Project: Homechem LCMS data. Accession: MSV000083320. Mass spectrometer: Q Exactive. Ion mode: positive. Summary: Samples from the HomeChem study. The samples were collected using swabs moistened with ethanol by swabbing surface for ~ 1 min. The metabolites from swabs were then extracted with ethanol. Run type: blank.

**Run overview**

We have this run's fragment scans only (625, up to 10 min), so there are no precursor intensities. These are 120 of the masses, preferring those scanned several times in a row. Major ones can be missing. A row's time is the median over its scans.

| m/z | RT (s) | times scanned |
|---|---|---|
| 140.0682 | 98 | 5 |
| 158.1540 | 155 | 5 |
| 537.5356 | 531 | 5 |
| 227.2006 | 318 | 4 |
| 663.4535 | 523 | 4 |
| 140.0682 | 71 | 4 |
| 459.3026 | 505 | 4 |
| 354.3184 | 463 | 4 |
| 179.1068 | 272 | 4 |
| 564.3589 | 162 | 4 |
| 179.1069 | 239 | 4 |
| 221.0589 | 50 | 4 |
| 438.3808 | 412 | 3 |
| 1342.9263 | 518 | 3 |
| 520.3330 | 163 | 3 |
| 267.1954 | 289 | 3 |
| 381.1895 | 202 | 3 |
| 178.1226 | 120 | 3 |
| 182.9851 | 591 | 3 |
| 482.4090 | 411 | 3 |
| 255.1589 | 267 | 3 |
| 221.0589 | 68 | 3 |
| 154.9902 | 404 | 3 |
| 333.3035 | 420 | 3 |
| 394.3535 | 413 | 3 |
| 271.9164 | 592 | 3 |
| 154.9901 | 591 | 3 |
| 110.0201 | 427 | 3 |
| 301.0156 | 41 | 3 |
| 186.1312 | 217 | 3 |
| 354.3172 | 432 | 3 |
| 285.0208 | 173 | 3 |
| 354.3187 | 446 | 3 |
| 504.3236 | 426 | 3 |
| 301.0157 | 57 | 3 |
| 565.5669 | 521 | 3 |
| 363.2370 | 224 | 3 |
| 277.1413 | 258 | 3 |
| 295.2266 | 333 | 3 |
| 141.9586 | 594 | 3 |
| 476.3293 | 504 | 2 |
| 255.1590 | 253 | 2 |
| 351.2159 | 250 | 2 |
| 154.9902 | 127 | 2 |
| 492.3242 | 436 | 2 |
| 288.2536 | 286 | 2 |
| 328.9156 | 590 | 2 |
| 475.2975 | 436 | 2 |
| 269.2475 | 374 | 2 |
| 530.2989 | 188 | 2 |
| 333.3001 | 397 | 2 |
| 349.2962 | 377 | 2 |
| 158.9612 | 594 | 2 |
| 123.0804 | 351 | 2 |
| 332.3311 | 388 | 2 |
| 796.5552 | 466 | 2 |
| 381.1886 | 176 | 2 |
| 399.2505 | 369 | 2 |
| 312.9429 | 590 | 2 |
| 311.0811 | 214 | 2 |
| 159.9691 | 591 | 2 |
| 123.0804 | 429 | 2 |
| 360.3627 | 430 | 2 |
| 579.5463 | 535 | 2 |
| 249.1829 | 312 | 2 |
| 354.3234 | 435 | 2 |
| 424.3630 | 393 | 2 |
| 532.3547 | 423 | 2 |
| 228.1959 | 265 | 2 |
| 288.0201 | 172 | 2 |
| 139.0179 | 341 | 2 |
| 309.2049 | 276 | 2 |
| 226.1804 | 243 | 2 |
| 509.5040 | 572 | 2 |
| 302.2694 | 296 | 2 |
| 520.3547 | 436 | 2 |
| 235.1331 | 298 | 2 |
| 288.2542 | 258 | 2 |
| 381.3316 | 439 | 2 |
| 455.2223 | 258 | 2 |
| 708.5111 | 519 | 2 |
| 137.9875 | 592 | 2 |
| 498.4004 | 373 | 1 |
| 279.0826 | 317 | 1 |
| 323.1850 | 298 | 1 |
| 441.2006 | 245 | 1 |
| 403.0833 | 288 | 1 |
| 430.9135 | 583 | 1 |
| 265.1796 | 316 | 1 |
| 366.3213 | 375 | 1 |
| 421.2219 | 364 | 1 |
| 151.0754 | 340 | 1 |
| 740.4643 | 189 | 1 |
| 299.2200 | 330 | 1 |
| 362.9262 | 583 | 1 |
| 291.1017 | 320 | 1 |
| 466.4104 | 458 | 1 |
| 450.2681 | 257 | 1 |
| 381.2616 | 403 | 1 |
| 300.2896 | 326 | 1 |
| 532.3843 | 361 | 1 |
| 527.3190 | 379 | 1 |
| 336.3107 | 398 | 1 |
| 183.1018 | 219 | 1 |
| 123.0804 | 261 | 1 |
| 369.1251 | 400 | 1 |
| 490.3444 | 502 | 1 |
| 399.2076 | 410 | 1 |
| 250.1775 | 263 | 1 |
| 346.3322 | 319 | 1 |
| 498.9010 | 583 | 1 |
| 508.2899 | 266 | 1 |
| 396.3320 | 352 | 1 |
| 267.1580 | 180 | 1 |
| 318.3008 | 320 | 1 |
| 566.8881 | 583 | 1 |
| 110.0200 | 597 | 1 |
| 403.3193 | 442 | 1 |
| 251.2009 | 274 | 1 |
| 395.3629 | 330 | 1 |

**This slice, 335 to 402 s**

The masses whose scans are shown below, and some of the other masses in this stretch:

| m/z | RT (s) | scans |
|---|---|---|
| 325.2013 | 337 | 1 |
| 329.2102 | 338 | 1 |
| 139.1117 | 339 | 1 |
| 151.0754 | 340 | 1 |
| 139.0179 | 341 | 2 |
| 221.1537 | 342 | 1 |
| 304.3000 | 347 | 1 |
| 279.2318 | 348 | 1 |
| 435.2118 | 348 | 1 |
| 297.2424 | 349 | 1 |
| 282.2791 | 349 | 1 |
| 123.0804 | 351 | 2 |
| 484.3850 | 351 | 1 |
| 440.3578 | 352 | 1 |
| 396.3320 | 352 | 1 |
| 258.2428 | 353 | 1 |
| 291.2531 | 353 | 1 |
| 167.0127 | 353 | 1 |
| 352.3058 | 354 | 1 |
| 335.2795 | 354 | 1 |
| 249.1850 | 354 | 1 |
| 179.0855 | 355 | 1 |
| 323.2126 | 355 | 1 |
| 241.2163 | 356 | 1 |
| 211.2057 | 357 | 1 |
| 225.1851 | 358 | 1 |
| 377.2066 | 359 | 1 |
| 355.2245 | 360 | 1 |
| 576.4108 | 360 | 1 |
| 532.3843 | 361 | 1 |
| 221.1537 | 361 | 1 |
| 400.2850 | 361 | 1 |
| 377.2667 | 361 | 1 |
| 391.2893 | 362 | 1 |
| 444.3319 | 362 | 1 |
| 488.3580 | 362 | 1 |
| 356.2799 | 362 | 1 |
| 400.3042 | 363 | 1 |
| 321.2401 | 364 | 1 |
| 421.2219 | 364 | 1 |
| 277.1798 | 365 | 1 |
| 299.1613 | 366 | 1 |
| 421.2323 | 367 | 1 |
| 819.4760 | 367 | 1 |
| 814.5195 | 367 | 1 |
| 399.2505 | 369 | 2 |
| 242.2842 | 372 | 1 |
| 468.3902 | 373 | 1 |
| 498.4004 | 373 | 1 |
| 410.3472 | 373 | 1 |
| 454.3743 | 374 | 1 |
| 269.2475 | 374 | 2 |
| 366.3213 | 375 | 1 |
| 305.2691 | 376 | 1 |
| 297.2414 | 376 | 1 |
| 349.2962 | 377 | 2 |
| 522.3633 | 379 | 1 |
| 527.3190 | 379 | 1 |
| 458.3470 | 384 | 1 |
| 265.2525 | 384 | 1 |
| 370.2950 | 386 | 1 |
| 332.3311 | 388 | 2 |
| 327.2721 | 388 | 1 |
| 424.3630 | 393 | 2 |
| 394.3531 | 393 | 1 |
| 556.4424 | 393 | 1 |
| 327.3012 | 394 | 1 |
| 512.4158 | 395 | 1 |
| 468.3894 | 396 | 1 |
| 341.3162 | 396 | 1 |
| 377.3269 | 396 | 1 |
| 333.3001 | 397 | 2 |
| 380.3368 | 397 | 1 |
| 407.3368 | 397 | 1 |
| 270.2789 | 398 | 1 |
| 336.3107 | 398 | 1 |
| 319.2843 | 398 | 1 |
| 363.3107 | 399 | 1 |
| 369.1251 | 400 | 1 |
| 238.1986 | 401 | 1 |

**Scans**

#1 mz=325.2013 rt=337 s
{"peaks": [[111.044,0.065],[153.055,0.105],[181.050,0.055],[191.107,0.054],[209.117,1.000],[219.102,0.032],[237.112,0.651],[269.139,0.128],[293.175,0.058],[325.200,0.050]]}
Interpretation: Ion C18H29O5+, likely [M+H]+ of C18H28O5; structure open. Confidence 0.83.
Annotated peaks: 325.200: C18H29O5+ (precursor); 293.175: C17H25O4+ loss of CH4O; 269.139: C14H21O5+ loss of C4H8; 237.112: C13H17O4+ loss of C5H12O; 209.117: C12H17O3+; 191.107: C12H15O2+; 181.050: C9H9O4+; 153.055: C8H9O3+; 111.044: C6H7O2+

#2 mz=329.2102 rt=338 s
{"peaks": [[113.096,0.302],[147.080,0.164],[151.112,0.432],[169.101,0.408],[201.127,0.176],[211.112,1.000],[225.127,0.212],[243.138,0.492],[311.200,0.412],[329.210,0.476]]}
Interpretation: Best ion formula, uncertain: C19H30NaO3+. This ion alone may not settle the call.

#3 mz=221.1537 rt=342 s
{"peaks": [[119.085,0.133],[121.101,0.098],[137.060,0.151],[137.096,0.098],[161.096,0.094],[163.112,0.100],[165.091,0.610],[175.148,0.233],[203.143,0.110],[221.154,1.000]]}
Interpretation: Tentatively 2,6-Di-tert-butyl-1,4-benzoquinone, CC(C)(C)C1=CC(=O)C=C(C(C)(C)C)C1=O (C14H20O2, [M+H]+). Confidence 0.60.
Ranked candidates for C14H20O2 [M+H]+: 2,6-Di-tert-butyl-1,4-benzoquinone, CC(C)(C)C1=CC(=O)C=C(C(C)(C)C)C1=O, p=60%; CC(C)(C)C1=CC(=O)C(C(C)(C)C)=CC1=O, p=7%; 2,2,5,7,8-Pentamethyl-6-chromanol, Cc1c(C)c2c(c(C)c1O)CCC(C)(C)O2, p=6%; 2,6-di(butan-2-yl)cyclohexa-2,5-diene-1,4-dione, CCC(C)C1=CC(=O)C=C(C(C)CC)C1=O, p=4%; other, p=23%
Annotated peaks: 221.154: C14H21O2+ (precursor); 203.143: C14H19O+ loss of H2O; 175.148: C13H19+ loss of CH2O2; 165.091: C10H13O2+ loss of C4H8; 163.112: C11H15O+ loss of C3H6O; 161.096: C11H13O+ loss of C3H8O; 137.096: C9H13O+ loss of C5H8O; 137.060: C8H9O2+ loss of C6H12; 121.101: C9H13+; 119.085: C9H11+

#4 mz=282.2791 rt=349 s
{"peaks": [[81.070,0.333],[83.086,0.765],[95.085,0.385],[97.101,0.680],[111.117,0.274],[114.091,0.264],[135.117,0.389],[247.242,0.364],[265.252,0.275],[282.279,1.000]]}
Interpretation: A weak lead: FA 18:1 amide, C18H35NO, [M+H]+. Confidence 0.52.
Annotated peaks: 282.279: C18H36NO+ (precursor); 265.252: C18H33O+ loss of NH3; 247.242: C18H31+ loss of H2O + NH3; 135.117: C10H15+; 114.091: C6H12NO+; 111.117: C8H15+; 97.101: C7H13+; 95.085: C7H11+; 83.086: C6H11+; 81.070: C6H9+

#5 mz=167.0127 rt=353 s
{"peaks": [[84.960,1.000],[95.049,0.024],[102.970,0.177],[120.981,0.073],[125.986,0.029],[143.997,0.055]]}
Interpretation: Reads as calcium adduct ion (CaC5H7N2O2+). Confidence 0.89.

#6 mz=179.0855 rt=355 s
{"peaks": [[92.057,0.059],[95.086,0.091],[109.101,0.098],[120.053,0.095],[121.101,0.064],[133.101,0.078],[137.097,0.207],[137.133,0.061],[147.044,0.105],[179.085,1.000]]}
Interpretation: Not annotated.

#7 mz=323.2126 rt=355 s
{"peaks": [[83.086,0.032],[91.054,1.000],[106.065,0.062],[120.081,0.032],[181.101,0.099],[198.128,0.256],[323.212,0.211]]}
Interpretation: Ion C21H27N2O+, likely [M+H]+ of C21H26N2O; structure open. Confidence 0.99. Class: Benzene and substituted derivatives.
Ranked candidates for C21H26N2O [M+H]+: 3-Cyclohexyl-1,1-dibenzylurea, O=C(NC1CCCCC1)N(Cc1ccccc1)Cc1ccccc1, p=35%; other, p=65%
Annotated peaks: 323.212: C21H27N2O+ (precursor); 198.128: C14H16N+; 181.101: C14H13+; 106.065: C7H8N+; 91.054: C7H7+

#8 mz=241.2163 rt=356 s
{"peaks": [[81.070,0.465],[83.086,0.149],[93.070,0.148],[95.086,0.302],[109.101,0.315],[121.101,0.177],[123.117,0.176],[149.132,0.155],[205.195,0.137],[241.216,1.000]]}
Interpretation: Composition C15H29O2+; not identified further. Confidence 1.00.
Annotated peaks: 241.216: C15H29O2+ (precursor); 205.195: C15H25+ loss of 2 H2O; 123.117: C9H15+; 121.101: C9H13+; 109.101: C8H13+; 95.086: C7H11+; 93.070: C7H9+; 83.086: C6H11+; 81.070: C6H9+

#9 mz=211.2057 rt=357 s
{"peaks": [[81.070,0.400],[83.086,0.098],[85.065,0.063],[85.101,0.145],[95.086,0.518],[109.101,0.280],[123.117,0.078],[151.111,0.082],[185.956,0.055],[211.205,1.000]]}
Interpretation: Composition C14H27O+; not identified further. Confidence 1.00.
Annotated peaks: 211.205: C14H27O+ (precursor); 123.117: C9H15+ loss of C5H12O; 109.101: C8H13+; 95.086: C7H11+; 85.101: C6H13+; 85.065: C5H9O+; 83.086: C6H11+; 81.070: C6H9+

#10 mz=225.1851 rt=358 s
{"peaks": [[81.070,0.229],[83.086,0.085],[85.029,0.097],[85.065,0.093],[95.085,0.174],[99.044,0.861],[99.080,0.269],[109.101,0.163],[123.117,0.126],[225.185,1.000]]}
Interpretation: Composition C14H25O2+; not identified further. Confidence 0.99.
Annotated peaks: 225.185: C14H25O2+ (precursor); 123.117: C9H15+; 109.101: C8H13+; 99.080: C6H11O+; 99.044: C5H7O2+; 95.085: C7H11+; 85.065: C5H9O+; 85.029: C4H5O2+; 83.086: C6H11+; 81.070: C6H9+

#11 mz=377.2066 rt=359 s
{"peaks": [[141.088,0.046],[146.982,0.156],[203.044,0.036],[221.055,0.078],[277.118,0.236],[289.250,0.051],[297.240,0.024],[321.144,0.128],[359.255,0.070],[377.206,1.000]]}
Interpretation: Ion C16H35NaO6P+, likely [M+Na]+ of C16H35O6P; structure open. Confidence 0.97. Class: Organic phosphoric acids and derivatives.
Ranked candidates for C16H35O6P [M+Na]+: CCCCOCCOP(=O)(OCCCC)OCCOCCCC (in silico), p=22%; other, p=78%
Annotated peaks: 377.206: C16H35NaO6P+ (precursor); 321.144: C12H27NaO6P+ loss of C4H8; 297.240: C16H34NaO3+ loss of HPO3; 277.118: C10H23NaO5P+; 221.055: C6H15NaO5P+; 203.044: C6H13NaO4P+; 146.982: C2H5NaO4P+; 141.088: C6H14NaO2+

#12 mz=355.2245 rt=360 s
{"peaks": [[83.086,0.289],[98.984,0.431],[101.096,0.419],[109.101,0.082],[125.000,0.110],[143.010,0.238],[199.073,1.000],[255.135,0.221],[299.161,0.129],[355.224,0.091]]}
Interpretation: Comes out with scan 11, and together they fit one molecule, C16H35O6P, as [M+Na]+ there and [M+H]+ here. So this ion is probably C16H36O6P+.
Ranked candidates for C16H35O6P [M+H]+: CCCCOCCOP(=O)(OCCCC)OCCOCCCC (in silico), p=22%; other, p=78%
Annotated peaks: 355.224: C16H36O6P+ (precursor); 299.161: C12H28O6P+ loss of C4H8; 255.135: C10H24O5P+; 199.073: C6H16O5P+; 143.010: C2H8O5P+; 125.000: C2H6O4P+; 109.101: C8H13+; 101.096: C6H13O+; 98.984: H4O4P+; 83.086: C6H11+

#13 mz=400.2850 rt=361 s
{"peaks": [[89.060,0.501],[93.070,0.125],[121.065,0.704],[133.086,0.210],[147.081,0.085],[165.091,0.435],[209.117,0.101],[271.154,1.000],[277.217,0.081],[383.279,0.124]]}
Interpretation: Fragments with one fitting formula: 133.086 C6H13O3+, 121.065 C8H9O+, 93.070 C7H9+, 89.060 C4H9O2+.

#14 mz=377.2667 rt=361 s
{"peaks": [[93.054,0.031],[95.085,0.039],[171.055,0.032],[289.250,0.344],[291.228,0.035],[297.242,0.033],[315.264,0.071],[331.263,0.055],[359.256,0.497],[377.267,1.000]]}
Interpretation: Ion C21H38NaO4+, likely [M+Na]+ of C21H38O4; structure open. Confidence 0.96.
Ranked candidates for C21H38O4 [M+Na]+: Rioprostil, CCCCC(C)(O)CC=CC1C(O)CC(=O)C1CCCCCCCO, p=12%; CCCCC(CC)CC(C)=CC1(CC)CC(CC)C(CC(=O)O)OO1, p=6%; other, p=82%
Annotated peaks: 377.267: C21H38NaO4+ (precursor); 359.256: C21H36NaO3+ loss of H2O; 297.242: C18H33O3+ loss of C3H5NaO; 289.250: C18H34NaO+ loss of C3H4O3; 95.085: C7H11+

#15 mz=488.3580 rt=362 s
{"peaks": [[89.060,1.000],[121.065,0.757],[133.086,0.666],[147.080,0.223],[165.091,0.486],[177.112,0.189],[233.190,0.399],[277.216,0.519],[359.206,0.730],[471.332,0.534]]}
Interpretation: Likely CC(C)(C)CC(C)(C)c1ccc(OCCOCCOCCOCCOCCOCCO)cc1 (C26H46O7, [M+NH4]+). Confidence 0.77. Class: Benzene and substituted derivatives.
Ranked candidates for C26H46O7 [M+NH4]+: CC(C)(C)CC(C)(C)c1ccc(OCCOCCOCCOCCOCCOCCO)cc1, p=77%; other, p=23%
Annotated peaks: 471.332: C26H47O7+ loss of NH3; 359.206: C18H31O7+ (*c1ccc(OCCOCCOCCOCCOCCOCCO)cc1); 233.190: C16H25O+ (*CCOc1ccc(C(C)(C)CC(C)(C)C)cc1); 165.091: C10H13O2+; 147.080: C10H11O+; 121.065: C8H9O+

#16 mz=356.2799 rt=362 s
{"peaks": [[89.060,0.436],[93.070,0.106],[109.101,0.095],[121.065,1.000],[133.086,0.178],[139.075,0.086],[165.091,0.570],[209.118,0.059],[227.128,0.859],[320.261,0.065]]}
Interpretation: Ion C20H38NO4+, likely [M+NH4]+ of C20H34O4; structure open. Confidence 0.95. Class: Benzene and substituted derivatives.
Ranked candidates for C20H34O4 [M+NH4]+: CC(C)(C)CC(C)(C)c1ccc(OCCOCCOCCO)cc1, p=49%; other, p=51%
Annotated peaks: 227.128: C12H19O4+; 165.091: C10H13O2+; 139.075: C8H11O2+; 121.065: C8H9O+; 109.101: C8H13+; 93.070: C7H9+

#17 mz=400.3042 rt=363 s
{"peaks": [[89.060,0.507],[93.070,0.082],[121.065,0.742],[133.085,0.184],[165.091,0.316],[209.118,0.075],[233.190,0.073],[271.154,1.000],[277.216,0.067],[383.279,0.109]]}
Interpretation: Likely Triton X-45(n=4), CC(C)(C)CC(C)(C)c1ccc(OCCOCCOCCOCCO)cc1 (C22H38O5, [M+NH4]+). Confidence 0.79. Class: Benzene and substituted derivatives.
Ranked candidates for C22H38O5 [M+NH4]+: Triton X-45(n=4), CC(C)(C)CC(C)(C)c1ccc(OCCOCCOCCOCCO)cc1, p=79%; other, p=21%
Annotated peaks: 383.279: C22H39O5+ loss of NH3; 271.154: C14H23O5+ (*c1ccc(OCCOCCOCCOCCO)cc1); 209.118: C12H17O3+; 165.091: C10H13O2+; 121.065: C8H9O+; 93.070: C7H9+

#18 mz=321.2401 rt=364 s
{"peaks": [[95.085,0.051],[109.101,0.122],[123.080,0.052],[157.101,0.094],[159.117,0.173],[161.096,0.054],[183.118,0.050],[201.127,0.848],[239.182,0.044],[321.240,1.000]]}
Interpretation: Best ion formula, uncertain: C18H34NaO3+. A better scan would help confirm this.

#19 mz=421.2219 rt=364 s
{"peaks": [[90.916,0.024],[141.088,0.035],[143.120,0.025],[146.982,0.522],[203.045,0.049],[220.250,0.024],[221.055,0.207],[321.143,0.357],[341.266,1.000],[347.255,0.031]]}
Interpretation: Best ion formula, uncertain: C18H38NaO7S+. A better scan would help confirm this.

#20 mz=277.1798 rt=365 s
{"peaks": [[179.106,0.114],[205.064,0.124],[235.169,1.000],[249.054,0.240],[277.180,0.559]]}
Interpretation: Best ion formula, uncertain: C17H25O3+. This spectrum alone may not be enough to confirm it. Confidence 0.77.
Annotated peaks: 277.180: C17H25O3+ (precursor); 235.169: C15H23O2+ loss of C2H2O; 179.106: C11H15O2+ loss of C6H10O

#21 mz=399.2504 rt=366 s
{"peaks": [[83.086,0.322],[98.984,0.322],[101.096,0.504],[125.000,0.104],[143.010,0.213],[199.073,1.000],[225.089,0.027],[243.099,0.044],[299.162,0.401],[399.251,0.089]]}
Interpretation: [M+H]+, C18H39O7P, CCCCOCCOP(=O)(OCCOCCCC)OCCOCCCC, Tri(butoxyethyl)phosphate [level 2]. Compound class: Organic acids and derivatives > Organic phosphoric acids and derivatives.
Annotated peaks: 399.251: C18H40O7P+ (precursor); 299.162: C12H28O6P+; 243.099: C8H20O6P+; 225.089: C8H18O5P+; 199.073: C6H16O5P+; 143.010: C2H8O5P+; 125.000: C2H6O4P+; 101.096: C6H13O+; 98.984: H4O4P+; 83.086: C6H11+

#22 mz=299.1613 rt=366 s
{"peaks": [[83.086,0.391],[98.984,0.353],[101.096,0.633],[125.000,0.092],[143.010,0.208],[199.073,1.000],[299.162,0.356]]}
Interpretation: [M+H]+ of C12H27O6P. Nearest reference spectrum Bis(2-butoxyethyl) hydrogen phosphate, CCCCOCCOP(=O)(O)OCCOCCCC; the fit is partial, so an isomer is as likely.
Annotated peaks: 299.162: C12H28O6P+ (precursor); 199.073: C6H16O5P+; 143.010: C2H8O5P+; 101.096: C6H13O+; 98.984: H4O4P+; 83.086: C6H11+

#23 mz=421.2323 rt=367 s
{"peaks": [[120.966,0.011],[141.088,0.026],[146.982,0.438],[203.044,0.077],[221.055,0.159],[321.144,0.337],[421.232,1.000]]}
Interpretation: Appears at about the same time as scan 17, and together they fit one molecule, C22H38O5, as [M+NH4]+ there and [M+K]+ here. From this scan alone: Composition C18H39NaO7P+; not identified further. Confidence 1.00. Class: Organic phosphoric acids and derivatives.
Annotated peaks: 421.232: C18H39NaO7P+ (precursor); 321.144: C12H27NaO6P+; 221.055: C6H15NaO5P+; 203.044: C6H13NaO4P+; 146.982: C2H5NaO4P+; 141.088: C6H14NaO2+

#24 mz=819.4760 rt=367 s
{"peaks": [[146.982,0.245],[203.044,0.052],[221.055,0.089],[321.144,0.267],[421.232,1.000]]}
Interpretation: Appears at about the same time as scan 21, and together they fit one molecule, C18H39O7P, as [M+H]+ there and [2M+Na]+ here. That would make the ion C36H78NaO14P2+.
Annotated peaks: 421.232: C18H39NaO7P+; 321.144: C12H27NaO6P+; 221.055: C6H15NaO5P+

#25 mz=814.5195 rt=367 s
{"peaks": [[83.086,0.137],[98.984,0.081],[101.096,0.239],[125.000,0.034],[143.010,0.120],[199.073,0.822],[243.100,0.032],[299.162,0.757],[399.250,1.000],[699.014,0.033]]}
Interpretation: Appears at about the same time as scan 21, and the two masses fit one molecule, C18H39O7P, as [M+H]+ there and [2M+NH4]+ here. Likely Tri(butoxyethyl)phosphate, CCCCOCCOP(=O)(OCCOCCCC)OCCOCCCC (C18H39O7P, [2M+NH4]+). Confidence 0.83. Class: Organic phosphoric acids and derivatives. This ion alone may not settle the call.
Annotated peaks: 399.250: C18H40O7P+; 299.162: C12H28O6P+ (*OP(=O)(OCCOCCCC)OCCOCCCC); 199.073: C6H16O5P+; 143.010: C2H8O5P+; 101.096: C6H13O+ (*CCOCCCC); 98.984: H4O4P+; 83.086: C6H11+

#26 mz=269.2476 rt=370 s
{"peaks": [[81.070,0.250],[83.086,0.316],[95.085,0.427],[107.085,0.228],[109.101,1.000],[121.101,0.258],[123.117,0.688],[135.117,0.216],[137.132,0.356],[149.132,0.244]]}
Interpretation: Ion C17H33O2+, likely [M+H]+ of C17H32O2; structure open. Confidence 0.83.
Annotated peaks: 137.132: C10H17+; 135.117: C10H15+; 123.117: C9H15+; 121.101: C9H13+; 109.101: C8H13+; 107.085: C8H11+; 95.085: C7H11+; 83.086: C6H11+; 81.070: C6H9+

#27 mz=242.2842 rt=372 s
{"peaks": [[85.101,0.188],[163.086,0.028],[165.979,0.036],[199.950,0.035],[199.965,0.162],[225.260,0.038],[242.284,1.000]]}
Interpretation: Composition C16H36N+; not identified further.

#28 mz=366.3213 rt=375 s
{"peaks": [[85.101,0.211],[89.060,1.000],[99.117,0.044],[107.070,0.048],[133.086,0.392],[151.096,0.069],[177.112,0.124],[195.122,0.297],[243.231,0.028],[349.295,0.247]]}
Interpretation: Ion C19H44NO5+, likely [M+NH4]+ of C19H40O5; structure open. Confidence 0.99. Class: Organooxygen compounds.
Ranked candidates for C19H40O5 [M+NH4]+: 2-[2-[2-(2-undecoxyethoxy)ethoxy]ethoxy]ethanol, CCCCCCCCCCCOCCOCCOCCOCCO, p=49%; other, p=51%
Annotated peaks: 349.295: C19H41O5+ loss of NH3; 195.122: C8H19O5+; 151.096: C6H15O4+; 107.070: C4H11O3+; 99.117: C7H15+; 85.101: C6H13+

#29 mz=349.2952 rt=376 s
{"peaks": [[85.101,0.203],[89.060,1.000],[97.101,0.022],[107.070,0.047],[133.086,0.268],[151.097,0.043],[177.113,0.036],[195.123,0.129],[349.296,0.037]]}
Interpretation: Composition C19H41O5+; not identified further. Confidence 1.00. Class: Organooxygen compounds.
Annotated peaks: 349.296: C19H41O5+ (precursor); 195.123: C8H19O5+; 151.097: C6H15O4+; 107.070: C4H11O3+; 85.101: C6H13+

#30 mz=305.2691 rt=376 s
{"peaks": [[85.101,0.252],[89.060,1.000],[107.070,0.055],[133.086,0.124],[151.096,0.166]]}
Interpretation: Tentatively 2-[2-(2-undecoxyethoxy)ethoxy]ethanol, CCCCCCCCCCCOCCOCCOCCO or a related isomer (C17H36O4, [M+H]+). Confidence 0.59. Class: Organooxygen compounds.
Annotated peaks: 151.096: C6H15O4+; 107.070: C4H11O3+; 85.101: C6H13+

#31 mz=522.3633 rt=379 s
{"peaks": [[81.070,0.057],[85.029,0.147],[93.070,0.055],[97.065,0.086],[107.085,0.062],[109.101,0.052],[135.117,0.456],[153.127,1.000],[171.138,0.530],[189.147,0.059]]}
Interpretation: Likely Rha-C10-C10, CCCCCCCC(CC(=O)O)OC(=O)CC(CCCCCCC)OC1OC(C)C(O)C(O)C1O or a close isomer (C26H48O9, [M+NH4]+). Confidence 0.76. Class: Fatty Acyls.
Annotated peaks: 171.138: C10H19O2+; 153.127: C10H17O+; 135.117: C10H15+; 109.101: C8H13+; 107.085: C8H11+; 97.065: C6H9O+; 93.070: C7H9+; 85.029: C4H5O2+; 81.070: C6H9+

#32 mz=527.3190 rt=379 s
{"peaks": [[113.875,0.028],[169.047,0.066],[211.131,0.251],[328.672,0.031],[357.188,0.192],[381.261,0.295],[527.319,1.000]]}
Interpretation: Appears at about the same time as scan 31, and together they fit one molecule, C26H48O9, as [M+NH4]+ there and [M+Na]+ here. Likely Rha-C10-C10, CCCCCCCC(CC(=O)O)OC(=O)CC(CCCCCCC)OC1OC(C)C(O)C(O)C1O or a close isomer (C26H48O9, [M+Na]+). Confidence 0.79. Class: Fatty Acyls.
Annotated peaks: 527.319: C26H48NaO9+ (precursor); 381.261: C20H38NaO5+; 357.188: C16H30NaO7+; 211.131: C10H20NaO3+; 169.047: C6H10NaO4+

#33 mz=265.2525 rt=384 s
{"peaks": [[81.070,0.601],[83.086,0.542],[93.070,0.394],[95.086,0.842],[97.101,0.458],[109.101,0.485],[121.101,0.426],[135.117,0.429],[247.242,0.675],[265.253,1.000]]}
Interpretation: Composition C18H33O+; not identified further. Confidence 1.00. Class: Fatty Acyls.
Annotated peaks: 265.253: C18H33O+ (precursor); 247.242: C18H31+ loss of H2O; 135.117: C10H15+; 121.101: C9H13+; 109.101: C8H13+; 97.101: C7H13+; 95.086: C7H11+; 93.070: C7H9+; 83.086: C6H11+; 81.070: C6H9+

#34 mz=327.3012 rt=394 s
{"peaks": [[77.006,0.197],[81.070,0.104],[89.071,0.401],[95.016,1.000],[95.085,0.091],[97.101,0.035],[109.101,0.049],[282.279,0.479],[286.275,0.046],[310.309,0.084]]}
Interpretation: Ion C19H39N2O2+, likely [M+H]+ of C19H38N2O2; structure open.

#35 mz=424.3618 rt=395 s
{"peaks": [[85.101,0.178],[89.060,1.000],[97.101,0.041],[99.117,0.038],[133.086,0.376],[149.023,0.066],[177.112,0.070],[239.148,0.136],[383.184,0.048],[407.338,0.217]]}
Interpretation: Likely Laureth-5, CCCCCCCCCCCCOCCOCCOCCOCCOCCO or a close isomer (C22H46O6, [M+NH4]+). Confidence 0.81. Class: Organooxygen compounds.
Annotated peaks: 407.338: C22H47O6+ loss of NH3; 239.148: C10H23O6+; 97.101: C7H13+; 85.101: C6H13+

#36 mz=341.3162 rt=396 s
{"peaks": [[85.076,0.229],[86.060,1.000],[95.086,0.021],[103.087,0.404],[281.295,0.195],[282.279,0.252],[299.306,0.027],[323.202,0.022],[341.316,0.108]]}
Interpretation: Ion C20H41N2O2+, likely [M+H]+ of C20H40N2O2; structure open. Confidence 0.99.
Ranked candidates for C20H40N2O2 [M+H]+: CCCCCCCCCCCCCCCC(=O)NCCNC(C)=O (in silico), p=20%; other, p=80%
Annotated peaks: 341.316: C20H41N2O2+ (precursor); 282.279: C18H36NO+ loss of C2H5NO; 281.295: C18H37N2+ loss of C2H4O2; 103.087: C4H11N2O+; 86.060: C4H8NO+; 85.076: C4H9N2+

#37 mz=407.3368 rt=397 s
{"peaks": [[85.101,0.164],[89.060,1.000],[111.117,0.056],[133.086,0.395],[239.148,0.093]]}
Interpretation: Appears at about the same time as scan 35, and the two masses fit one molecule, C22H46O6, as [M+NH4]+ there and [M+H]+ here. So this ion is probably C22H47O6+.
Annotated peaks: 239.148: C10H23O6+; 111.117: C8H15+; 85.101: C6H13+

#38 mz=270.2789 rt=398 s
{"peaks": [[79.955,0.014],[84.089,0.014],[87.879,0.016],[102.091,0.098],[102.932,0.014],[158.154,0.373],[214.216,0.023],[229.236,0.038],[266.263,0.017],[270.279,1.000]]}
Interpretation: Ion C17H36NO+, likely [M+H]+ of C17H35NO; structure open. Confidence 0.95.
Ranked candidates for C17H35NO [M+H]+: N-octylnonanamide, CCCCCCCCNC(=O)CCCCCCCC, p=14%; N-(2-ethylhexyl)-3,5,5-trimethylhexanamide, CCCCC(CC)CNC(=O)CC(C)CC(C)(C)C, p=9%; 7-methyl-N-octyloctanamide, CCCCCCCCNC(=O)CCCCCC(C)C, p=6%; other, p=71%
Annotated peaks: 270.279: C17H36NO+ (precursor); 214.216: C13H28NO+ loss of C4H8; 158.154: C9H20NO+; 102.091: C5H12NO+

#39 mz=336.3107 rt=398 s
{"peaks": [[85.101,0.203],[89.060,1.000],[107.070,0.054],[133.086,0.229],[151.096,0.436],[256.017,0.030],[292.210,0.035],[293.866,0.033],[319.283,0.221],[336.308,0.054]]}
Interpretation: Likely Triethylene Glycol Monododecyl Ether, CCCCCCCCCCCCOCCOCCOCCO or a close isomer (C18H38O4, [M+NH4]+). Confidence 0.72. Class: Organooxygen compounds.
Annotated peaks: 336.308: C18H42NO4+ (precursor); 319.283: C18H39O4+ loss of NH3; 151.096: C6H15O4+; 107.070: C4H11O3+; 85.101: C6H13+

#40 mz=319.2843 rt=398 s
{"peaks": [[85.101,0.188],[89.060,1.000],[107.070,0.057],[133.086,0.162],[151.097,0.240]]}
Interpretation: Appears at about the same time as scan 39, and the two masses fit one molecule, C18H38O4, as [M+NH4]+ there and [M+H]+ here. The ion is then C18H39O4+.
Annotated peaks: 151.097: C6H15O4+; 107.070: C4H11O3+; 85.101: C6H13+

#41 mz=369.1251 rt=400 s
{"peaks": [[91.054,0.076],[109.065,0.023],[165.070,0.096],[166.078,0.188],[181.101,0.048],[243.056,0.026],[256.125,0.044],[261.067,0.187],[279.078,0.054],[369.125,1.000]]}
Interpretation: Ion C21H22O4P+, likely [M+H]+ of C21H21O4P; structure open. Confidence 0.98. Class: Organic phosphoric acids and derivatives.
Ranked candidates for C21H21O4P [M+H]+: Tri-o-tolyl phosphate, Cc1ccccc1OP(=O)(Oc1ccccc1C)Oc1ccccc1C, p=21%; Tris(4-methylphenyl) phosphate, Cc1ccc(OP(=O)(Oc2ccc(C)cc2)Oc2ccc(C)cc2)cc1, p=15%; Tri-m-Tolyl Phosphate, Cc1cccc(OP(=O)(Oc2cccc(C)c2)Oc2cccc(C)c2)c1, p=11%; Cc1ccc(OP(=O)(Oc2cccc(C)c2)Oc2cccc(C)c2)cc1, p=3%; other, p=50%
Annotated peaks: 369.125: C21H22O4P+ (precursor); 279.078: C14H16O4P+ loss of C7H6; 261.067: C14H14O3P+; 256.125: C20H16+•; 181.101: C14H13+; 166.078: C13H10+•; 165.070: C13H9+; 109.065: C7H9O+; 91.054: C7H7+

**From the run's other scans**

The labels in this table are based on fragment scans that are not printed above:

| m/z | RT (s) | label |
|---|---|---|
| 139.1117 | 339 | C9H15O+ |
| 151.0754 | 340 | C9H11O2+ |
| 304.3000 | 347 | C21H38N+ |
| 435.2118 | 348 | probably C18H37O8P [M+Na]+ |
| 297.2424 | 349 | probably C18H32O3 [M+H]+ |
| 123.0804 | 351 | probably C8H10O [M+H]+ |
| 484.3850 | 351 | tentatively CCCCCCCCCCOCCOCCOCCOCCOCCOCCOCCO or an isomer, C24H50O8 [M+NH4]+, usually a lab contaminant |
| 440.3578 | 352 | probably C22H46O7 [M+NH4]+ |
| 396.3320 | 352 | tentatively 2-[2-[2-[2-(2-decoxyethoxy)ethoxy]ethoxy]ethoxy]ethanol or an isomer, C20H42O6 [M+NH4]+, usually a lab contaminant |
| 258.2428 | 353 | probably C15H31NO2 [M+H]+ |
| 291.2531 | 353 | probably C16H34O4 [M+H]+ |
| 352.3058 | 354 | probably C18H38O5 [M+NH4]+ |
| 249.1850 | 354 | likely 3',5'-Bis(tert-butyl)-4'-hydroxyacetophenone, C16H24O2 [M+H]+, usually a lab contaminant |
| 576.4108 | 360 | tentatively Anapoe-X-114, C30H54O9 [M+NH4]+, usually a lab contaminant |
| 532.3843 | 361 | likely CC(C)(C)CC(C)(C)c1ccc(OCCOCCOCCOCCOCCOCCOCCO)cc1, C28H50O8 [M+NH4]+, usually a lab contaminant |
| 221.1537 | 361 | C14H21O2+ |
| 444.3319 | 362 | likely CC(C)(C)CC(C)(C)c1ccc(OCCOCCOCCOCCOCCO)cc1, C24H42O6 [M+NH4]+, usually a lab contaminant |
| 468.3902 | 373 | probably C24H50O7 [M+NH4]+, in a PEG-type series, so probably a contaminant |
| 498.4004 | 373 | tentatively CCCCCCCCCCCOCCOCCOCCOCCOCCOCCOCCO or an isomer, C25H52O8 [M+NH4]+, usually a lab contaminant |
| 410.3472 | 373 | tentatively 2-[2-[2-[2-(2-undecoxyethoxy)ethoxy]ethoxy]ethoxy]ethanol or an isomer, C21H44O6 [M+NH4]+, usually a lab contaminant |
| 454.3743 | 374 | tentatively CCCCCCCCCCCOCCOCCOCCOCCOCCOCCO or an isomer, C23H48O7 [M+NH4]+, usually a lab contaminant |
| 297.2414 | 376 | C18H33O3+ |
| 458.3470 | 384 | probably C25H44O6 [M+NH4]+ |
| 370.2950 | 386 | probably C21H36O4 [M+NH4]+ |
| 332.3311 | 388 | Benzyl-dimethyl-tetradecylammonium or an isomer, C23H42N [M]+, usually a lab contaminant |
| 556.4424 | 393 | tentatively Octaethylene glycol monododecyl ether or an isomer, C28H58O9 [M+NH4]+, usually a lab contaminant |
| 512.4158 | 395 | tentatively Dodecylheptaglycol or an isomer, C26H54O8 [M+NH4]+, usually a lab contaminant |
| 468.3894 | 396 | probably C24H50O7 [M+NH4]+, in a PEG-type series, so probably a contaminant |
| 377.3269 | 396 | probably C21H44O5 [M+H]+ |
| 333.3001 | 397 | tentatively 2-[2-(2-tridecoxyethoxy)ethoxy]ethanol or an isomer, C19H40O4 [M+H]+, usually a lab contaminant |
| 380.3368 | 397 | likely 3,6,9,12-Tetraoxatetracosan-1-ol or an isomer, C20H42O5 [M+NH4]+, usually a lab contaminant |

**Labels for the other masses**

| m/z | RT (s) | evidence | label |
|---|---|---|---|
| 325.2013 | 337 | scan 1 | probably C18H28O5 [M+H]+ |
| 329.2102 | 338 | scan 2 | tentatively C19H30NaO3+ |
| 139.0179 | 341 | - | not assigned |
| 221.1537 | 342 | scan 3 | tentatively 2,6-Di-tert-butyl-1,4-benzoquinone, C14H20O2 [M+H]+, usually a lab contaminant |
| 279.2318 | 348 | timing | probably [M+H-H2O]+ of the molecule that gives 297.2424 (C18H32O3) |
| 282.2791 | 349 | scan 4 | tentatively FA 18:1 amide, C18H35NO [M+H]+, usually a lab contaminant |
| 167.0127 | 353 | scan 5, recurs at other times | probably a calcium adduct ion (perhaps background, or a peak's tail) |
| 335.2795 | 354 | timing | probably [M+H]+ of the molecule that gives 352.3058 (C18H38O5) |
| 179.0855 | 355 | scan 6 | not assigned |
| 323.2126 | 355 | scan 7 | probably C21H26N2O [M+H]+ |
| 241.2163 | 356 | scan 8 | C15H29O2+ |
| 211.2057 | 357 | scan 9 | C14H27O+ |
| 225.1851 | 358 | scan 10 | C14H25O2+ |
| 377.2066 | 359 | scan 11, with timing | probably [M+Na]+ of the molecule that gives 355.2245 (C16H35O6P) |
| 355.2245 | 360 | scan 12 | probably C16H35O6P [M+H]+ |
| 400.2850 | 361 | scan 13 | not assigned |
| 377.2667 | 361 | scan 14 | probably C21H38O4 [M+Na]+ |
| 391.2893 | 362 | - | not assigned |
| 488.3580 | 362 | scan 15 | likely CC(C)(C)CC(C)(C)c1ccc(OCCOCCOCCOCCOCCOCCO)cc1, C26H46O7 [M+NH4]+, usually a lab contaminant |
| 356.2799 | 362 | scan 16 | probably C20H34O4 [M+NH4]+ |
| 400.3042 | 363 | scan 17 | likely Triton X-45(n=4), C22H38O5 [M+NH4]+, usually a lab contaminant |
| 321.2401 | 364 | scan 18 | tentatively C18H34NaO3+ |
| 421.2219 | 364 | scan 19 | tentatively C18H38NaO7S+ |
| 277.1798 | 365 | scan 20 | tentatively C17H25O3+ |
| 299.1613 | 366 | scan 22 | tentatively Bis(2-butoxyethyl) hydrogen phosphate or an isomer, C12H27O6P [M+H]+, usually a lab contaminant |
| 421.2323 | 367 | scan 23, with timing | probably [M+Na]+ of the molecule that gives 399.2505 (putatively Tri(butoxyethyl)phosphate), usually a lab contaminant |
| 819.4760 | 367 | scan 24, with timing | probably [2M+Na]+ of the molecule that gives 399.2505 (putatively Tri(butoxyethyl)phosphate), usually a lab contaminant |
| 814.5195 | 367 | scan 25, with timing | probably [2M+NH4]+ of the molecule that gives 399.2505 (putatively Tri(butoxyethyl)phosphate), usually a lab contaminant |
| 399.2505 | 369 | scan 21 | putatively Tri(butoxyethyl)phosphate, C18H39O7P [M+H]+, usually a lab contaminant |
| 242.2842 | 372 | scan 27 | probably C16H36N+ |
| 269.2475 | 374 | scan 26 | probably C17H32O2 [M+H]+ |
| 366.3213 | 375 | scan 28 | probably C19H40O5 [M+NH4]+ |
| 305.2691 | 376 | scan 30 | tentatively 2-[2-(2-undecoxyethoxy)ethoxy]ethanol or an isomer, C17H36O4 [M+H]+, usually a lab contaminant |
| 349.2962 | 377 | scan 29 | C19H41O5+ |
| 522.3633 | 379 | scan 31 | likely Rha-C10-C10 or an isomer, C26H48O9 [M+NH4]+ |
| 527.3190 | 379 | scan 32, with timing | probably [M+Na]+ of the molecule that gives 522.3633 (likely Rha-C10-C10 or an isomer) |
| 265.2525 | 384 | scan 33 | C18H33O+ |
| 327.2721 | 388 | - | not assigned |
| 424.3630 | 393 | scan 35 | likely Laureth-5 or an isomer, C22H46O6 [M+NH4]+, usually a lab contaminant |
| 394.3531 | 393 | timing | probably [M+NH4]+ of the molecule that gives 377.3269 (C21H44O5) |
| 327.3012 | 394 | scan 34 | probably C19H38N2O2 [M+H]+ |
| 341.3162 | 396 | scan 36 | probably C20H40N2O2 [M+H]+ |
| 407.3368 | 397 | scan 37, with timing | probably [M+H]+ of the molecule that gives 424.3630 (likely Laureth-5 or an isomer), usually a lab contaminant |
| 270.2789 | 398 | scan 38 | probably C17H35NO [M+H]+ |
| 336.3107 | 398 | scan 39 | likely Triethylene Glycol Monododecyl Ether or an isomer, C18H38O4 [M+NH4]+, usually a lab contaminant |
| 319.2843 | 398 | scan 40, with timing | probably [M+H]+ of the molecule that gives 336.3107 (likely Triethylene Glycol Monododecyl Ether or an isomer), usually a lab contaminant |
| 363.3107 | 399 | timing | probably [M+H]+ of the molecule that gives 380.3368 (likely 3,6,9,12-Tetraoxatetracosan-1-ol or an isomer), usually a lab contaminant |
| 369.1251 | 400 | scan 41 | probably C21H21O4P [M+H]+ |
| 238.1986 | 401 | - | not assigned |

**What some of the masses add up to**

- At 349 s, 2 masses probably come from one molecule, C18H32O3: 297.2424 [M+H]+ and 279.2318 [M+H-H2O]+.
- At 354 s, 2 masses probably come from one molecule, C18H38O5: 352.3058 [M+NH4]+ and 335.2795 [M+H]+.
- At 360 s, 2 masses probably come from one molecule, C16H35O6P: 355.2245 [M+H]+ and 377.2066 [M+Na]+.
- At 369 s, 4 masses probably come from one molecule, putatively Tri(butoxyethyl)phosphate (C18H39O7P), usually a lab contaminant: 399.2505 [M+H]+, 421.2323 [M+Na]+, 819.4760 [2M+Na]+ and 814.5195 [2M+NH4]+.
- At 379 s, 2 masses probably come from one molecule, likely Rha-C10-C10 or an isomer (C26H48O9): 522.3633 [M+NH4]+ and 527.3190 [M+Na]+.
- At 393 s, 2 masses probably come from one molecule, likely Laureth-5 or an isomer (C22H46O6), usually a lab contaminant: 424.3630 [M+NH4]+ and 407.3368 [M+H]+.
- At 396 s, 2 masses probably come from one molecule, C21H44O5: 377.3269 [M+H]+ and 394.3531 [M+NH4]+.
- At 397 s, 2 masses probably come from one molecule, likely 3,6,9,12-Tetraoxatetracosan-1-ol or an isomer (C20H42O5), usually a lab contaminant: 380.3368 [M+NH4]+ and 363.3107 [M+H]+.
- At 398 s, 2 masses probably come from one molecule, likely Triethylene Glycol Monododecyl Ether or an isomer (C18H38O4), usually a lab contaminant: 336.3107 [M+NH4]+ and 319.2843 [M+H]+.